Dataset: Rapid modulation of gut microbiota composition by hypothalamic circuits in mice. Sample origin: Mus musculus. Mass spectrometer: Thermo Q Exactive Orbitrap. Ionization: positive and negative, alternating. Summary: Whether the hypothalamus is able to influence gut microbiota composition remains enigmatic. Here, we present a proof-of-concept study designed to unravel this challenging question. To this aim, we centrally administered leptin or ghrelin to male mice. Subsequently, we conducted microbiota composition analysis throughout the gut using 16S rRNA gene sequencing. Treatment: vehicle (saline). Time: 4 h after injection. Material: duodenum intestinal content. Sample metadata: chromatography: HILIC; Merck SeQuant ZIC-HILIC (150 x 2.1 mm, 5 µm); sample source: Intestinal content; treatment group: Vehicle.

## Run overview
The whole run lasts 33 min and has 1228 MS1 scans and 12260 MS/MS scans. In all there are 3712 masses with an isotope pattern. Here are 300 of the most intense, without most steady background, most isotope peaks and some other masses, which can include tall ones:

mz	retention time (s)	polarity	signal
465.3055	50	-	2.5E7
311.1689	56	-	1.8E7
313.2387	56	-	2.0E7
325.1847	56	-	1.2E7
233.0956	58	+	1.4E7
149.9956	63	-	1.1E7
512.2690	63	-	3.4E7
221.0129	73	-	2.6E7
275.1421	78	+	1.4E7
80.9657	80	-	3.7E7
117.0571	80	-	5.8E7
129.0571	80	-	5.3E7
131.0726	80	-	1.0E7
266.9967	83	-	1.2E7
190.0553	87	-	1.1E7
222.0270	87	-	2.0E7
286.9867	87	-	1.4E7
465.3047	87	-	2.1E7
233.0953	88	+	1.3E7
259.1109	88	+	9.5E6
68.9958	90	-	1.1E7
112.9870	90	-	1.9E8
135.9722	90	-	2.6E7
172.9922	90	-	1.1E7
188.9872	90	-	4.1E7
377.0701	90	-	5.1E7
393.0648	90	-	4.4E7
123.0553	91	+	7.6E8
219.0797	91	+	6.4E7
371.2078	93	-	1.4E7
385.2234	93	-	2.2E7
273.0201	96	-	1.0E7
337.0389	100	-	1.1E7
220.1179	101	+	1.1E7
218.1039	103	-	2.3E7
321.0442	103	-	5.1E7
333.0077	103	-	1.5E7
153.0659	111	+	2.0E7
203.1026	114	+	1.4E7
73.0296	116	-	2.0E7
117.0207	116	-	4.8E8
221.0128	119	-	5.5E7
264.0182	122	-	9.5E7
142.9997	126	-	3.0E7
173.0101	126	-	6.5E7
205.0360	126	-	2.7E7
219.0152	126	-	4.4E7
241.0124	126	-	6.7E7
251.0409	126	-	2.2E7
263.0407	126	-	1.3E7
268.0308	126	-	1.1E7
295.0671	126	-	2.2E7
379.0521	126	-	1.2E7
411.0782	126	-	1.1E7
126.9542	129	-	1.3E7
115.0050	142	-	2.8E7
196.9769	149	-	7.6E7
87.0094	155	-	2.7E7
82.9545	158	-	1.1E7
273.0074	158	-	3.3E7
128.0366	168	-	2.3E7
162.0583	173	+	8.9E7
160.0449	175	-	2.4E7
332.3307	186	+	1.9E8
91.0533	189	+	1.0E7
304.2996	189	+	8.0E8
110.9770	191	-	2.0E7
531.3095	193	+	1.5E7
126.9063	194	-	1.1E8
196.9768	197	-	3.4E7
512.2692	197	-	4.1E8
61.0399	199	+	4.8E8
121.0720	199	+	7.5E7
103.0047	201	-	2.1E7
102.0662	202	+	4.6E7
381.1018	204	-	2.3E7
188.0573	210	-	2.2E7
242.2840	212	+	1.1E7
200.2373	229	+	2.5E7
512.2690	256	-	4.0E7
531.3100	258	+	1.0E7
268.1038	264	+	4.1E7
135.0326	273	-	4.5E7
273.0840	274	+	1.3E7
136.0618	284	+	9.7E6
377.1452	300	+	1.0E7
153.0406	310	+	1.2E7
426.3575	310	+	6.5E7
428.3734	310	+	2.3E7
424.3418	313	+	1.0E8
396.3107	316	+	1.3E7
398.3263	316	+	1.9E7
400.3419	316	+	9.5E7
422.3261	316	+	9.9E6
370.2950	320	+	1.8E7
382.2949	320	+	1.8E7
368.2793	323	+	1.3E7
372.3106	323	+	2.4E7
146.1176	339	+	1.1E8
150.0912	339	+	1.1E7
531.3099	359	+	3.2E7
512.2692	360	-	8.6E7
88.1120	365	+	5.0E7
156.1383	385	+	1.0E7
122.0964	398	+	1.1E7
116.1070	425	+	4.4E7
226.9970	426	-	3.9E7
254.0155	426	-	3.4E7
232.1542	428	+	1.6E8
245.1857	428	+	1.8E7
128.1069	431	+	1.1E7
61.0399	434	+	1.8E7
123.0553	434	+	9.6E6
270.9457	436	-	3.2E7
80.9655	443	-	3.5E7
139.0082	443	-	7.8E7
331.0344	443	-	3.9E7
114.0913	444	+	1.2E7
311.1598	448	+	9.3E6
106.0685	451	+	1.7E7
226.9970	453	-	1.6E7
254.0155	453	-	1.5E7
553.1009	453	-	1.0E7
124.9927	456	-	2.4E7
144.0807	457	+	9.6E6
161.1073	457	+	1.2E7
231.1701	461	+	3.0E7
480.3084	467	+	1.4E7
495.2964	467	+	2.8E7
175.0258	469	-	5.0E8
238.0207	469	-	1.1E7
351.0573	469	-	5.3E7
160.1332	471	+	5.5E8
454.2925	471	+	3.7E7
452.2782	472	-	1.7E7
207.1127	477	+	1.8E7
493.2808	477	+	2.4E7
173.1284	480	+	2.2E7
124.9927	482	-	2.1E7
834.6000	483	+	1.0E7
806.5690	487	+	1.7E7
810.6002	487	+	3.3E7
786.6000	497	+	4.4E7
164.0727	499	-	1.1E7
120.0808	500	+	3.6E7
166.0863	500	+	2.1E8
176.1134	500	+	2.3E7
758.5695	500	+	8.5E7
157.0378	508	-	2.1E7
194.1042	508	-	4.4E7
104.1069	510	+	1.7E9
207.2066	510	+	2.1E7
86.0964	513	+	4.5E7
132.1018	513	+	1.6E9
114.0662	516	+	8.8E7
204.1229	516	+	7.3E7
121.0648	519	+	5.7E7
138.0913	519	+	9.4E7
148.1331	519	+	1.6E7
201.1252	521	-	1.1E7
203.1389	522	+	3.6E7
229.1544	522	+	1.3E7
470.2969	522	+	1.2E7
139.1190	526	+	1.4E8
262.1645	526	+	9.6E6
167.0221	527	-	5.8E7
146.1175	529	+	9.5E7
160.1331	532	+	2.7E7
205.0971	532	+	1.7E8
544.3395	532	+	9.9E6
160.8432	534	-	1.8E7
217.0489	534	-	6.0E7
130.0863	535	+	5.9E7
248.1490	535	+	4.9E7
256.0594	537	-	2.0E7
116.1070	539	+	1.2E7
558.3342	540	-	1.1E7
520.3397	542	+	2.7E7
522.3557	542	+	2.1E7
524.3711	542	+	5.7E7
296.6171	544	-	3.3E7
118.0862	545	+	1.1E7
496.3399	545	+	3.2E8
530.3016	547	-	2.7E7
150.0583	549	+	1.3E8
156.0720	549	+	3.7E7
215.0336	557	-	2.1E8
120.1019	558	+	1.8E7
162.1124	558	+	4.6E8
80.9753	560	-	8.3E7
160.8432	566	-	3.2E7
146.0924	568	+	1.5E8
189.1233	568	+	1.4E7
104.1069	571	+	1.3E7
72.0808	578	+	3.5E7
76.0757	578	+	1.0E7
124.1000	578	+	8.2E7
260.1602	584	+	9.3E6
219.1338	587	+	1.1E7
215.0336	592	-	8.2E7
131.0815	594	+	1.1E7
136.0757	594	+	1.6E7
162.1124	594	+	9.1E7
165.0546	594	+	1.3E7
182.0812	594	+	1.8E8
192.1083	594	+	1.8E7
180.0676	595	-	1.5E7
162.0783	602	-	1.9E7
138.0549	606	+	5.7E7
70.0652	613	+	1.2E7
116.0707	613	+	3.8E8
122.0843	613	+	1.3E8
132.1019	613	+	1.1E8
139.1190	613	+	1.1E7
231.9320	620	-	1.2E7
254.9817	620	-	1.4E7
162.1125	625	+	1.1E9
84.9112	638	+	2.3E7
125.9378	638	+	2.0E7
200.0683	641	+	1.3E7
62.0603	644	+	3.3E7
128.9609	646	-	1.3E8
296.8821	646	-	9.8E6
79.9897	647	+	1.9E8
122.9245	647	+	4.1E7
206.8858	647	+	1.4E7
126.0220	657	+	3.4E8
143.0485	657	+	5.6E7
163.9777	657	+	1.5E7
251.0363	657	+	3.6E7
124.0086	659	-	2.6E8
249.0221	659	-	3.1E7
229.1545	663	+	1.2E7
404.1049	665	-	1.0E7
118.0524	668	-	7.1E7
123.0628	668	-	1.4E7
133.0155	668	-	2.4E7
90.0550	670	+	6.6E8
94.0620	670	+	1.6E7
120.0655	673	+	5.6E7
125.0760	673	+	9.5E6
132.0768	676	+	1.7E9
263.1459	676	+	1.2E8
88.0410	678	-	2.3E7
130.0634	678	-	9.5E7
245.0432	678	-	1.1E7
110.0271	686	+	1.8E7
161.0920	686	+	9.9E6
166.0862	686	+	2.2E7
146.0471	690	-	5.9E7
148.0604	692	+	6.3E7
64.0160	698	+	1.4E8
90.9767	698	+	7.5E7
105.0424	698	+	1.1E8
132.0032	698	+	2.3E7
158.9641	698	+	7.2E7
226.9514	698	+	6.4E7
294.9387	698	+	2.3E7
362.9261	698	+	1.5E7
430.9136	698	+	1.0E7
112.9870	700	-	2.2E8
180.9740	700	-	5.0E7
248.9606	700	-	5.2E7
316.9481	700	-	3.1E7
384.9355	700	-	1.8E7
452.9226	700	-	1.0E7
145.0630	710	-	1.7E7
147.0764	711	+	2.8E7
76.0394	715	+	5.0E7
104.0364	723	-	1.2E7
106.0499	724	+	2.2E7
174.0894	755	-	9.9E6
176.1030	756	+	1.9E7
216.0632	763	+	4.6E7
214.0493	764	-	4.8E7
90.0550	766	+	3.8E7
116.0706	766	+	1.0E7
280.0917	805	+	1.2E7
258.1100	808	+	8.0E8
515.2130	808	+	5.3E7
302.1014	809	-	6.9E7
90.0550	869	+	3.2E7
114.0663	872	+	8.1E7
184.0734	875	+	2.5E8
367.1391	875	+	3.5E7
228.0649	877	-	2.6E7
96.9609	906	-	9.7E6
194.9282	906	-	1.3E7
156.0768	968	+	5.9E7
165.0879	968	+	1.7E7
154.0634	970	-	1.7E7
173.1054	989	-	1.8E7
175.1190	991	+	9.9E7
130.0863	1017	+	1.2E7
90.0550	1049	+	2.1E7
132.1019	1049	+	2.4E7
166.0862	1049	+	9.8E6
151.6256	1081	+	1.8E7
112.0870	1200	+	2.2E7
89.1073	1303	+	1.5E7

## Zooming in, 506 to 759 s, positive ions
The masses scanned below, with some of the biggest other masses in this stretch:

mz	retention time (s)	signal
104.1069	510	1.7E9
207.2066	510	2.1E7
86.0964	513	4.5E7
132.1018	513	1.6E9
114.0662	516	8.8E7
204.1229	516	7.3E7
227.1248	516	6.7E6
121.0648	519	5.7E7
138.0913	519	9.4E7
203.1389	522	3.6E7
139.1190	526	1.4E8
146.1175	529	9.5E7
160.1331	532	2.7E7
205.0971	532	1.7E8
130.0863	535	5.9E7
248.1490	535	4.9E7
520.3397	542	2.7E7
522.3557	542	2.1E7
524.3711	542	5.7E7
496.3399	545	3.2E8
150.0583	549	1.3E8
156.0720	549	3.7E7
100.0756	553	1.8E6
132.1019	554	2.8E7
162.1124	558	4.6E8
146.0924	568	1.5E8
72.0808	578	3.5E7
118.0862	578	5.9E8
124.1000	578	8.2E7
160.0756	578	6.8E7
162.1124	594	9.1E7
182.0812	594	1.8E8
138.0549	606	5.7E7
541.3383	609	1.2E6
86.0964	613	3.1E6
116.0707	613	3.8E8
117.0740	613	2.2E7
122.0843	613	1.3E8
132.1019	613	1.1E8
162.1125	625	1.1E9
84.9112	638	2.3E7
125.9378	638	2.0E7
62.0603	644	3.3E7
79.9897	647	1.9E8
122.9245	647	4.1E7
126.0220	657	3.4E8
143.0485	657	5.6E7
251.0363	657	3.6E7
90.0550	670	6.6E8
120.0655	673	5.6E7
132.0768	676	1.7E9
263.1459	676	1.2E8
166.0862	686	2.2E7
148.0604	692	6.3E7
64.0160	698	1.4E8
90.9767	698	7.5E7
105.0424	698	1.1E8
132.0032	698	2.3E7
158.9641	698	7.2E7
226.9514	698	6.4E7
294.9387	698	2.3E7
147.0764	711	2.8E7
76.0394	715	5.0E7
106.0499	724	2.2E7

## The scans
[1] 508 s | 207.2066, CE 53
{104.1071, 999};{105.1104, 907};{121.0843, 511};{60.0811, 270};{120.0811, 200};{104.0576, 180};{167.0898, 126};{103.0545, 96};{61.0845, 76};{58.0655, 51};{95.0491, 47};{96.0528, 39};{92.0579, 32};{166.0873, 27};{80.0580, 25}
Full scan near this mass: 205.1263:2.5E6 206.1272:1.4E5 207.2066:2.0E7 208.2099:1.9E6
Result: Possibly a dimer of the ion at 104.1071. Fragments with one fitting formula: 104.1071 C5H14NO+, 60.0811 C3H10N+.

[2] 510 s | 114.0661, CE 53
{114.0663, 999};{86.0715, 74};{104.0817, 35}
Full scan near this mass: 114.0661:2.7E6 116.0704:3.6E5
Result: Tentatively Creatinine, CN1CC(=O)NC1=N or a related isomer (C4H7N3O, [M+H]+).
Chance of each structure:
- Creatinine, CN1CC(=O)NC1=N as [M+H]+ 27%
- Creatine, CN(CC(=O)O)C(=N)N as [M+H-H2O]+ 12%
- something else 61%
Assigned peaks:
- 114.0663 C4H8N3O+ precursor
- 86.0715 C3H8N3+ loss of CO

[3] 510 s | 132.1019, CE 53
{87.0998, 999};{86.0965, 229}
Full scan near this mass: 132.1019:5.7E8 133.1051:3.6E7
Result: Ion C6H14NO2+, likely [M+H]+ of C6H13NO2; structure open. Some main peaks are unassigned, so the spectrum may be mixed.

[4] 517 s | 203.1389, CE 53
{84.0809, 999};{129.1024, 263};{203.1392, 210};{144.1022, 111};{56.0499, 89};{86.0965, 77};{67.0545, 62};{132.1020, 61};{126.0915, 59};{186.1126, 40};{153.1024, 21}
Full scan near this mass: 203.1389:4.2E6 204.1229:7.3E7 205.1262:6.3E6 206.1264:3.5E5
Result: Likely N(alpha)-acetyl-lysine methyl ester, COC(=O)C(CCCCN)NC(C)=O (C9H18N2O3, [M+H]+). Likely class: Carboxylic acids and derivatives.
Chance of each structure for C9H18N2O3 [M+H]+:
- N(alpha)-acetyl-lysine methyl ester, COC(=O)C(CCCCN)NC(C)=O 71%
- something else 29%
Assigned peaks:
- 203.1392 C9H19N2O3+ precursor
- 144.1022 C7H14NO2+ (piece *C(CCCCN)C(=O)OC)
- 132.1020 C6H14NO2+ loss of C3H5NO
- 129.1024 C6H13N2O+ loss of C3H6O2
- 126.0915 C7H12NO+ loss of C2H7NO2
- 86.0965 C5H12N+
- 84.0809 C5H10N+
- 67.0545 C5H7+
- 56.0499 C3H6N+

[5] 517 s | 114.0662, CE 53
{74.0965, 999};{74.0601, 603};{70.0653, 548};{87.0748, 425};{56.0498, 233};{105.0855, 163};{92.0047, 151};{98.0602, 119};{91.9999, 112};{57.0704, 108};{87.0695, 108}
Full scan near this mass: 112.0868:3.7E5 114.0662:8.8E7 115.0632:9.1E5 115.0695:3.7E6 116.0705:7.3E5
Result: Ion formula C4H8N3O+; adduct and structure open. This scan alone may not settle the call. Some main peaks are unassigned, so the spectrum may be mixed.

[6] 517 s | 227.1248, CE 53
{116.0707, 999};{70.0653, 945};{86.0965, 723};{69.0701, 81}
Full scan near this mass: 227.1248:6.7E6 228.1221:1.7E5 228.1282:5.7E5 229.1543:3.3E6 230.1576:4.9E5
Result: Elutes with scan 2, and together they fit one molecule, C4H7N3O, as [M+H]+ there and [2M+H]+ here. The ion is then C8H15N6O2+.
Assigned peaks:
- 116.0707 C5H10NO2+
- 86.0965 C5H12N+
- 70.0653 C4H8N+

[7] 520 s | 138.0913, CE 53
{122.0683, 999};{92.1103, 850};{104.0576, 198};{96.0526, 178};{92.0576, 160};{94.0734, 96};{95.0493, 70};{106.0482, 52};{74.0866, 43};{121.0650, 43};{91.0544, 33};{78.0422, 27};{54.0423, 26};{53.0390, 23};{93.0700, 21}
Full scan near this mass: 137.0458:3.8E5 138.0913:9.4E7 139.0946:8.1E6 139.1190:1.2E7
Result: Ion formula probably C8H12NO+. Some main peaks are unassigned, so the spectrum may be mixed.

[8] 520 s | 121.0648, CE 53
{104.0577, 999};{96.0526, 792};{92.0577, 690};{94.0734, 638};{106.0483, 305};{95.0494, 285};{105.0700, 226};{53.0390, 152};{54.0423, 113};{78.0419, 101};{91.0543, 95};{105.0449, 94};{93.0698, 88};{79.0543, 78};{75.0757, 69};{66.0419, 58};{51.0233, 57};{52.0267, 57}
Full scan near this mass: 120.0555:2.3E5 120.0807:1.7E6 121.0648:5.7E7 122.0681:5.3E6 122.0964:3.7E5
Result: Ion formula C8H9O+; adduct and structure open. Some main peaks are unassigned, so the spectrum may be mixed.

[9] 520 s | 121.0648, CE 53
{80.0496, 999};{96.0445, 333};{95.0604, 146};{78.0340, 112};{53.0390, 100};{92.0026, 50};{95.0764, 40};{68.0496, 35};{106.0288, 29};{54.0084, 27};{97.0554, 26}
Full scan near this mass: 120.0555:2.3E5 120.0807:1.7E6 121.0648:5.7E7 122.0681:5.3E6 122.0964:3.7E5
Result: Ion formula C8H9O+; adduct and structure open. This scan alone may not settle the call. Some main peaks are unassigned, so the spectrum may be mixed.

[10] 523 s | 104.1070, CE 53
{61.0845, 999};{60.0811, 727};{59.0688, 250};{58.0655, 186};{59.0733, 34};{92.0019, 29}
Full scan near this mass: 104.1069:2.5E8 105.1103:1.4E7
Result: Choline, C[N+](C)(C)CCO; C5H14NO, [M]+. No standard was run. Some main peaks are unassigned, so the spectrum may be mixed.

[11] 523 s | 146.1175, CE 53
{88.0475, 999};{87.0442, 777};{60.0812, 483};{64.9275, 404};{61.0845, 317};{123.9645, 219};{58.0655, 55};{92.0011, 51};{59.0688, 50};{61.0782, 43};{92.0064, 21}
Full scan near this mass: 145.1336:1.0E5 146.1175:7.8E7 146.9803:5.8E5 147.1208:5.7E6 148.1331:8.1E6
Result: Ion formula C7H16NO2+; adduct and structure open. Some main peaks are unassigned, so the spectrum may be mixed.

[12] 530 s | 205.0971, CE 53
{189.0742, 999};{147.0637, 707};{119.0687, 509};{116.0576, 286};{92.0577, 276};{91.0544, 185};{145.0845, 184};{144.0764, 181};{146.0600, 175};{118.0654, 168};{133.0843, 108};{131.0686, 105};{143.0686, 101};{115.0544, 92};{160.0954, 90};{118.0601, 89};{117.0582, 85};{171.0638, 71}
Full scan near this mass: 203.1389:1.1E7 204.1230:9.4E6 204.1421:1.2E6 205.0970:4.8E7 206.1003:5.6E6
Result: Ion formula C11H13N2O2+; adduct and structure open. Some main peaks are unassigned, so the spectrum may be mixed.

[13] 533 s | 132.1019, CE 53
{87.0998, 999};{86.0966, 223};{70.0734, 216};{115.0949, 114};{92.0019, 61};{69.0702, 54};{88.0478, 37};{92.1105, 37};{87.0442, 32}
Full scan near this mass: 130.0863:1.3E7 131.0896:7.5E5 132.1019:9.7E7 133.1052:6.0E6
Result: Ion C6H14NO2+, likely [M+H]+ of C6H13NO2; structure open. Some main peaks are unassigned, so the spectrum may be mixed.

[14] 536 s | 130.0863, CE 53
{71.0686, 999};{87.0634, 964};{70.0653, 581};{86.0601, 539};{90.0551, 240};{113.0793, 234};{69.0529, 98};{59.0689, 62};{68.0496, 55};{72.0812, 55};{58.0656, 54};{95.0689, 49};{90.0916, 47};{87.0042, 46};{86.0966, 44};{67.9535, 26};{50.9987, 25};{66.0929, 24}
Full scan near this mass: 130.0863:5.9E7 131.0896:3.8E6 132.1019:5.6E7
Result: Ion formula C6H12NO2+; adduct and structure open. Some main peaks are unassigned, so the spectrum may be mixed.

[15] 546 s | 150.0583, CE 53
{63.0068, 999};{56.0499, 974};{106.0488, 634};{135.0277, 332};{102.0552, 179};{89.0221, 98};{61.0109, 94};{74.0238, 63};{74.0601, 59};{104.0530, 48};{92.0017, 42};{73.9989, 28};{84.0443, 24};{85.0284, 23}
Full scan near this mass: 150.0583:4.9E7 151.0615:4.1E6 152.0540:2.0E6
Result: Ion formula C5H12NO2S+; adduct and structure open. Some main peaks are unassigned, so the spectrum may be mixed.

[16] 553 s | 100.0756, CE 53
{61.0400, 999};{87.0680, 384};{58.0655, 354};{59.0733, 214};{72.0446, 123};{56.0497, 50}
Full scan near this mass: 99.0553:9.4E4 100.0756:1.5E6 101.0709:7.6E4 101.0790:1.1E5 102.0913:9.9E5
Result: Ion C5H10NO+, likely [M+H]+ of C5H9NO; structure open.
Chance of each structure:
- Butyl isocyanate, CCCCN=C=O as [M+H]+ 41%
- acetyl-ethyl-methylideneazanium, C=[N+](CC)C(C)=O as [M]+ 3%
- something else 56%
Assigned peaks:
- 72.0446 C3H6NO+ loss of C2H4
- 58.0655 C3H8N+ loss of C2H2O
- 56.0497 C3H6N+ loss of C2H4O

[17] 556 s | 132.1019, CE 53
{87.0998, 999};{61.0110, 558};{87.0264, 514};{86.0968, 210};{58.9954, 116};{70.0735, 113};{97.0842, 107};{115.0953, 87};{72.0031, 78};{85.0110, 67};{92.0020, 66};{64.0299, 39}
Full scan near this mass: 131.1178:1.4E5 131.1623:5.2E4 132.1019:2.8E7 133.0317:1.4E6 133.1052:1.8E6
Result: Ion C6H14NO2+, likely [M+H]+ of C6H13NO2; structure open. Some main peaks are unassigned, so the spectrum may be mixed.

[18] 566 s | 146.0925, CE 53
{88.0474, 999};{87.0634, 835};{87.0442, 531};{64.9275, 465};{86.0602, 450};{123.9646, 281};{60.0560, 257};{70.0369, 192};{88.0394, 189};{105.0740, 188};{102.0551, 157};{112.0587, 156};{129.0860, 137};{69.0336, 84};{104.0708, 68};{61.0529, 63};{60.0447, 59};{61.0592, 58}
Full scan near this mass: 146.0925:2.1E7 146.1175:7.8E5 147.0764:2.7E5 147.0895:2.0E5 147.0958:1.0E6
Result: Ion C5H12N3O2+, likely [M+H]+ of C5H11N3O2; structure open. Some main peaks are unassigned, so the spectrum may be mixed.

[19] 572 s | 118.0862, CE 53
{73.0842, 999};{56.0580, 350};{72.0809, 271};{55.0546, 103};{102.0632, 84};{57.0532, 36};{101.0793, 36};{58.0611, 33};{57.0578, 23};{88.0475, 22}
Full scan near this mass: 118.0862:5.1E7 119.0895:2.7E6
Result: Ion formula C5H12NO2+; adduct and structure open. Some main peaks are unassigned, so the spectrum may be mixed.

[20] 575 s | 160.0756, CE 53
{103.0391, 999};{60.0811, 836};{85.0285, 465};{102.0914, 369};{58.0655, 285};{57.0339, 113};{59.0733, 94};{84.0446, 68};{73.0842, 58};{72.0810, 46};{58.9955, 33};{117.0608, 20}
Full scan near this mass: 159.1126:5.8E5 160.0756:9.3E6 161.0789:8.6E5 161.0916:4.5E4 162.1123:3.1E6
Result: Ion formula C10H10NO+; adduct and structure open. This scan alone may not settle the call. Some main peaks are unassigned, so the spectrum may be mixed.

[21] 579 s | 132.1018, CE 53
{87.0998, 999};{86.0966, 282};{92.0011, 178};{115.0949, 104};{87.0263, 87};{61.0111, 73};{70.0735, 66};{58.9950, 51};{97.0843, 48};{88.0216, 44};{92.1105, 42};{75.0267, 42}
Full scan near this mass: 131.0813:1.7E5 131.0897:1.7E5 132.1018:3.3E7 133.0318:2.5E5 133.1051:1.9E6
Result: Ion formula C6H14NO2+; adduct and structure open. May be an in-source fragment. Some main peaks are unassigned, so the spectrum may be mixed.

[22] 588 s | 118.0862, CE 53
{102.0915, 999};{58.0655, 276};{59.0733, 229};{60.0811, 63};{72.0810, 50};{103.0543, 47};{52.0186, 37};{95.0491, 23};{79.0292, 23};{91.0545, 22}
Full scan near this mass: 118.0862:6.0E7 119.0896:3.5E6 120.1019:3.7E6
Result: Ion formula C5H12NO2+; adduct and structure open.

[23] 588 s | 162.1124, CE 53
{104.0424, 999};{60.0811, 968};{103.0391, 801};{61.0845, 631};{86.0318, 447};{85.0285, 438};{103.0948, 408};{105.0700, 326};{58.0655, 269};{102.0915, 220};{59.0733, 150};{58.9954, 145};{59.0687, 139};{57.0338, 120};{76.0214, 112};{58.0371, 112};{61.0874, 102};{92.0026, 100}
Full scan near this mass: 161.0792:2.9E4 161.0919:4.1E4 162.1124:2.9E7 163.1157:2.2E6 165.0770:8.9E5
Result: Ion formula C7H16NO3+; adduct and structure open. Some main peaks are unassigned, so the spectrum may be mixed.

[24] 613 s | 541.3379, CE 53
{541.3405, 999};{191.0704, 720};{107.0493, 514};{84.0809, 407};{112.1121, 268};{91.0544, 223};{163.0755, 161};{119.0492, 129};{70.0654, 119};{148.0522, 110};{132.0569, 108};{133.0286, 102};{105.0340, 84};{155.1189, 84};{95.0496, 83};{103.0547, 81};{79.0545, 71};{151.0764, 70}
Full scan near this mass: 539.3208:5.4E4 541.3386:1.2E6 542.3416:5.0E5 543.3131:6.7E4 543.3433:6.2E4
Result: Ion C30H45N4O5+, likely [M+H]+ of C30H44N4O5; structure open.
Chance of each structure for C30H44N4O5 [M+H]+:
- COc1ccc(C=CC(=O)N(CCCN)CCCCN(CCCN)C(=O)CCc2ccc(O)cc2)cc1OC (in silico) 12%
- COc1ccc(C=CC(=O)N(CCCN)CCCCNCCCNC(=O)CCc2ccc(O)cc2)cc1OC (in silico) 5%
- something else 83%
Assigned peaks:
- 541.3405 C30H45N4O5+ precursor
- 191.0704 C11H11O3+
- 163.0755 C10H11O2+
- 155.1189 C8H15N2O+
- 151.0764 C9H11O2+
- 148.0522 C9H8O2+•
- 133.0286 C8H5O2+
- 132.0569 C9H8O+•
- 119.0492 C8H7O+
- 112.1121 C7H14N+
- 107.0493 C7H7O+
- 105.0340 C7H5O+
- 103.0547 C8H7+
- 95.0496 C6H7O+
- 91.0544 C7H7+
- 84.0809 C5H10N+
- 79.0545 C6H7+
- 70.0654 C4H8N+

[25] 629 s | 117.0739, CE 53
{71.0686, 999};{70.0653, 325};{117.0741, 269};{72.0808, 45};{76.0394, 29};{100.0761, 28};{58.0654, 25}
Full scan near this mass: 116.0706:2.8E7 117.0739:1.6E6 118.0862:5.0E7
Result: Ion formula C5H10NO2+; adduct and structure open. What was isolated is the M+1 isotope of that ion.

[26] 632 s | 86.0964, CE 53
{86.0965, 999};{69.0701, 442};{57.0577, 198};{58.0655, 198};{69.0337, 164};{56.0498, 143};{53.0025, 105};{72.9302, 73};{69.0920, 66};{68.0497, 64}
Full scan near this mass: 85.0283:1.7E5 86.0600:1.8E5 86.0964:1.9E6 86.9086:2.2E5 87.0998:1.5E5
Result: This mass peaks at the same time as that of scan 21, whose fragments include this mass, so it may be a piece broken off in the ion source. Going by this scan only: Ion C5H12N+, likely [M+H]+ of C5H11N; structure open.
Chance of each structure for C5H11N [M+H]+:
- pentan-2-imine, CCCC(C)=N 11%
- Piperidine, C1CCNCC1 10%
- something else 79%
Assigned peaks:
- 86.0965 C5H12N+ precursor
- 69.0701 C5H9+ loss of NH3
- 58.0655 C3H8N+ loss of C2H4
- 56.0498 C3H6N+ loss of C2H6

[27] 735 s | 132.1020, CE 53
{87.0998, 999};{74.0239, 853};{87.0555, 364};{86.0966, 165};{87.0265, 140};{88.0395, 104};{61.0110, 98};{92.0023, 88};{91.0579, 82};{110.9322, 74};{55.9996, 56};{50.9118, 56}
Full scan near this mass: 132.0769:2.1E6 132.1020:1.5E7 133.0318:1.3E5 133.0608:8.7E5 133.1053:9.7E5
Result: Ion C6H14NO2+, likely [M+H]+ of C6H13NO2; structure open. Some main peaks are unassigned, so the spectrum may be mixed.

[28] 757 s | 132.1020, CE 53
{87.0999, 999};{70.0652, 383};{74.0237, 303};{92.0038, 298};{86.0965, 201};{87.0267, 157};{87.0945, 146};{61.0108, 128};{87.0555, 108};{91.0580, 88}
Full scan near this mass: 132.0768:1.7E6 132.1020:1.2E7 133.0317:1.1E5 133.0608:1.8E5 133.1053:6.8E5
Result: Ion C6H14NO2+, likely [M+H]+ of C6H13NO2; structure open. Some main peaks are unassigned, so the spectrum may be mixed.

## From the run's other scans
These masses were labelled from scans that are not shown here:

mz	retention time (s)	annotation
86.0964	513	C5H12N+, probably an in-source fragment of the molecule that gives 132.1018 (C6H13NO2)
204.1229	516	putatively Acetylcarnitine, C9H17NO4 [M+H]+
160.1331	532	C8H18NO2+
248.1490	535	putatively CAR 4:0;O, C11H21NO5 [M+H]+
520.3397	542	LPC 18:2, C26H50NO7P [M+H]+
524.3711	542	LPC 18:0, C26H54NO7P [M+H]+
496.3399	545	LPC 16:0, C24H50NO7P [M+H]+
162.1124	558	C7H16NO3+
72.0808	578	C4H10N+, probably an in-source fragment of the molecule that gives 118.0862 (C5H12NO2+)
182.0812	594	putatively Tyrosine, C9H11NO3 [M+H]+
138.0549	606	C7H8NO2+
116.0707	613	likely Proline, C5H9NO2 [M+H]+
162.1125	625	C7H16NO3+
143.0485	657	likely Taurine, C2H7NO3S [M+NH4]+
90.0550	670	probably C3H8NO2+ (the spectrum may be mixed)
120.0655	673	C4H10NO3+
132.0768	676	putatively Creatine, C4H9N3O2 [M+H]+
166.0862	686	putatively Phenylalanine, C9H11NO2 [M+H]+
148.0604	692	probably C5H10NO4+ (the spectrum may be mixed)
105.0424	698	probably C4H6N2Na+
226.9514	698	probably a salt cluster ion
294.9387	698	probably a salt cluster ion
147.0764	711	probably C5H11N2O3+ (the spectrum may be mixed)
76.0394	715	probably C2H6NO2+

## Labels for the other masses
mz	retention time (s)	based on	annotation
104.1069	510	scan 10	likely Choline, C5H14NO [M]+ (the spectrum may be mixed)
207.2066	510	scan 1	no label
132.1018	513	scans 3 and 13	probably C6H13NO2 [M+H]+ (the spectrum may be mixed)
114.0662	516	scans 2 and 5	tentatively Creatinine or an isomer, C4H7N3O [M+H]+
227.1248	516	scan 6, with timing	probably [2M+H]+ of the molecule that gives 114.0662 (tentatively Creatinine or an isomer)
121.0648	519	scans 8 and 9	probably C8H9O+ (the spectrum may be mixed)
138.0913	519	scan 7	tentatively C8H12NO+ (the spectrum may be mixed)
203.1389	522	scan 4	likely N(alpha)-acetyl-lysine methyl ester, C9H18N2O3 [M+H]+
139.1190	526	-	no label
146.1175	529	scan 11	probably C7H16NO2+ (the spectrum may be mixed)
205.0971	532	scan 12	probably C11H13N2O2+ (the spectrum may be mixed)
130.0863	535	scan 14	probably C6H12NO2+ (the spectrum may be mixed)
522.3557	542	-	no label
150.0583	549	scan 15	probably C5H12NO2S+ (the spectrum may be mixed)
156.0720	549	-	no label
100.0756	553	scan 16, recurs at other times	probably C5H9NO [M+H]+ (perhaps background, or a peak's tail)
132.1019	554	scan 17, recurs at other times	probably C6H13NO2 [M+H]+ (the spectrum may be mixed) (perhaps background, or a peak's tail)
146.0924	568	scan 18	probably C5H11N3O2 [M+H]+ (the spectrum may be mixed)
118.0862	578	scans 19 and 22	probably C5H12NO2+ (the spectrum may be mixed)
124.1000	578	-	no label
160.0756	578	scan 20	probably C10H10NO+ (the spectrum may be mixed)
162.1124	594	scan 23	probably C7H16NO3+ (the spectrum may be mixed)
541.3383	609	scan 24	probably C30H44N4O5 [M+H]+
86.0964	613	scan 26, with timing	C5H12N+, probably an in-source fragment of the molecule that gives 132.1019 (C6H13NO2)
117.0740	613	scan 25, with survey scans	probably an isotope peak of 116.0707
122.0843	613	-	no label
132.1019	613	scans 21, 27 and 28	probably C6H13NO2 [M+H]+ (the spectrum may be mixed)
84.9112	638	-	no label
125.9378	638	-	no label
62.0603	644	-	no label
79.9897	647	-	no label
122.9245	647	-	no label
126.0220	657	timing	probably [M+H]+ of the molecule that gives 143.0485 (likely Taurine)
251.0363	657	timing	probably [2M+H]+ of the molecule that gives 143.0485 (likely Taurine)
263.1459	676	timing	probably [2M+H]+ of the molecule that gives 132.0768 (putatively Creatine)
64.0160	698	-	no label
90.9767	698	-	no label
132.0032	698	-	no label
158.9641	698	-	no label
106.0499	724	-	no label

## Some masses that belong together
- At 513 s, 2 masses probably come from one molecule, C6H13NO2: 132.1018 [M+H]+ and 86.0964 fragment.
- At 516 s, 2 masses probably come from one molecule, tentatively Creatinine or an isomer (C4H7N3O): 114.0662 [M+H]+ and 227.1248 [2M+H]+.
- At 613 s, 2 masses probably come from one molecule, C6H13NO2: 132.1019 [M+H]+ and 86.0964 fragment.
- At 657 s, 3 masses probably come from one molecule, likely Taurine (C2H7NO3S): 143.0485 [M+NH4]+, 126.0220 [M+H]+ and 251.0363 [2M+H]+.
- At 676 s, 2 masses probably come from one molecule, putatively Creatine (C4H9N3O2): 132.0768 [M+H]+ and 263.1459 [2M+H]+.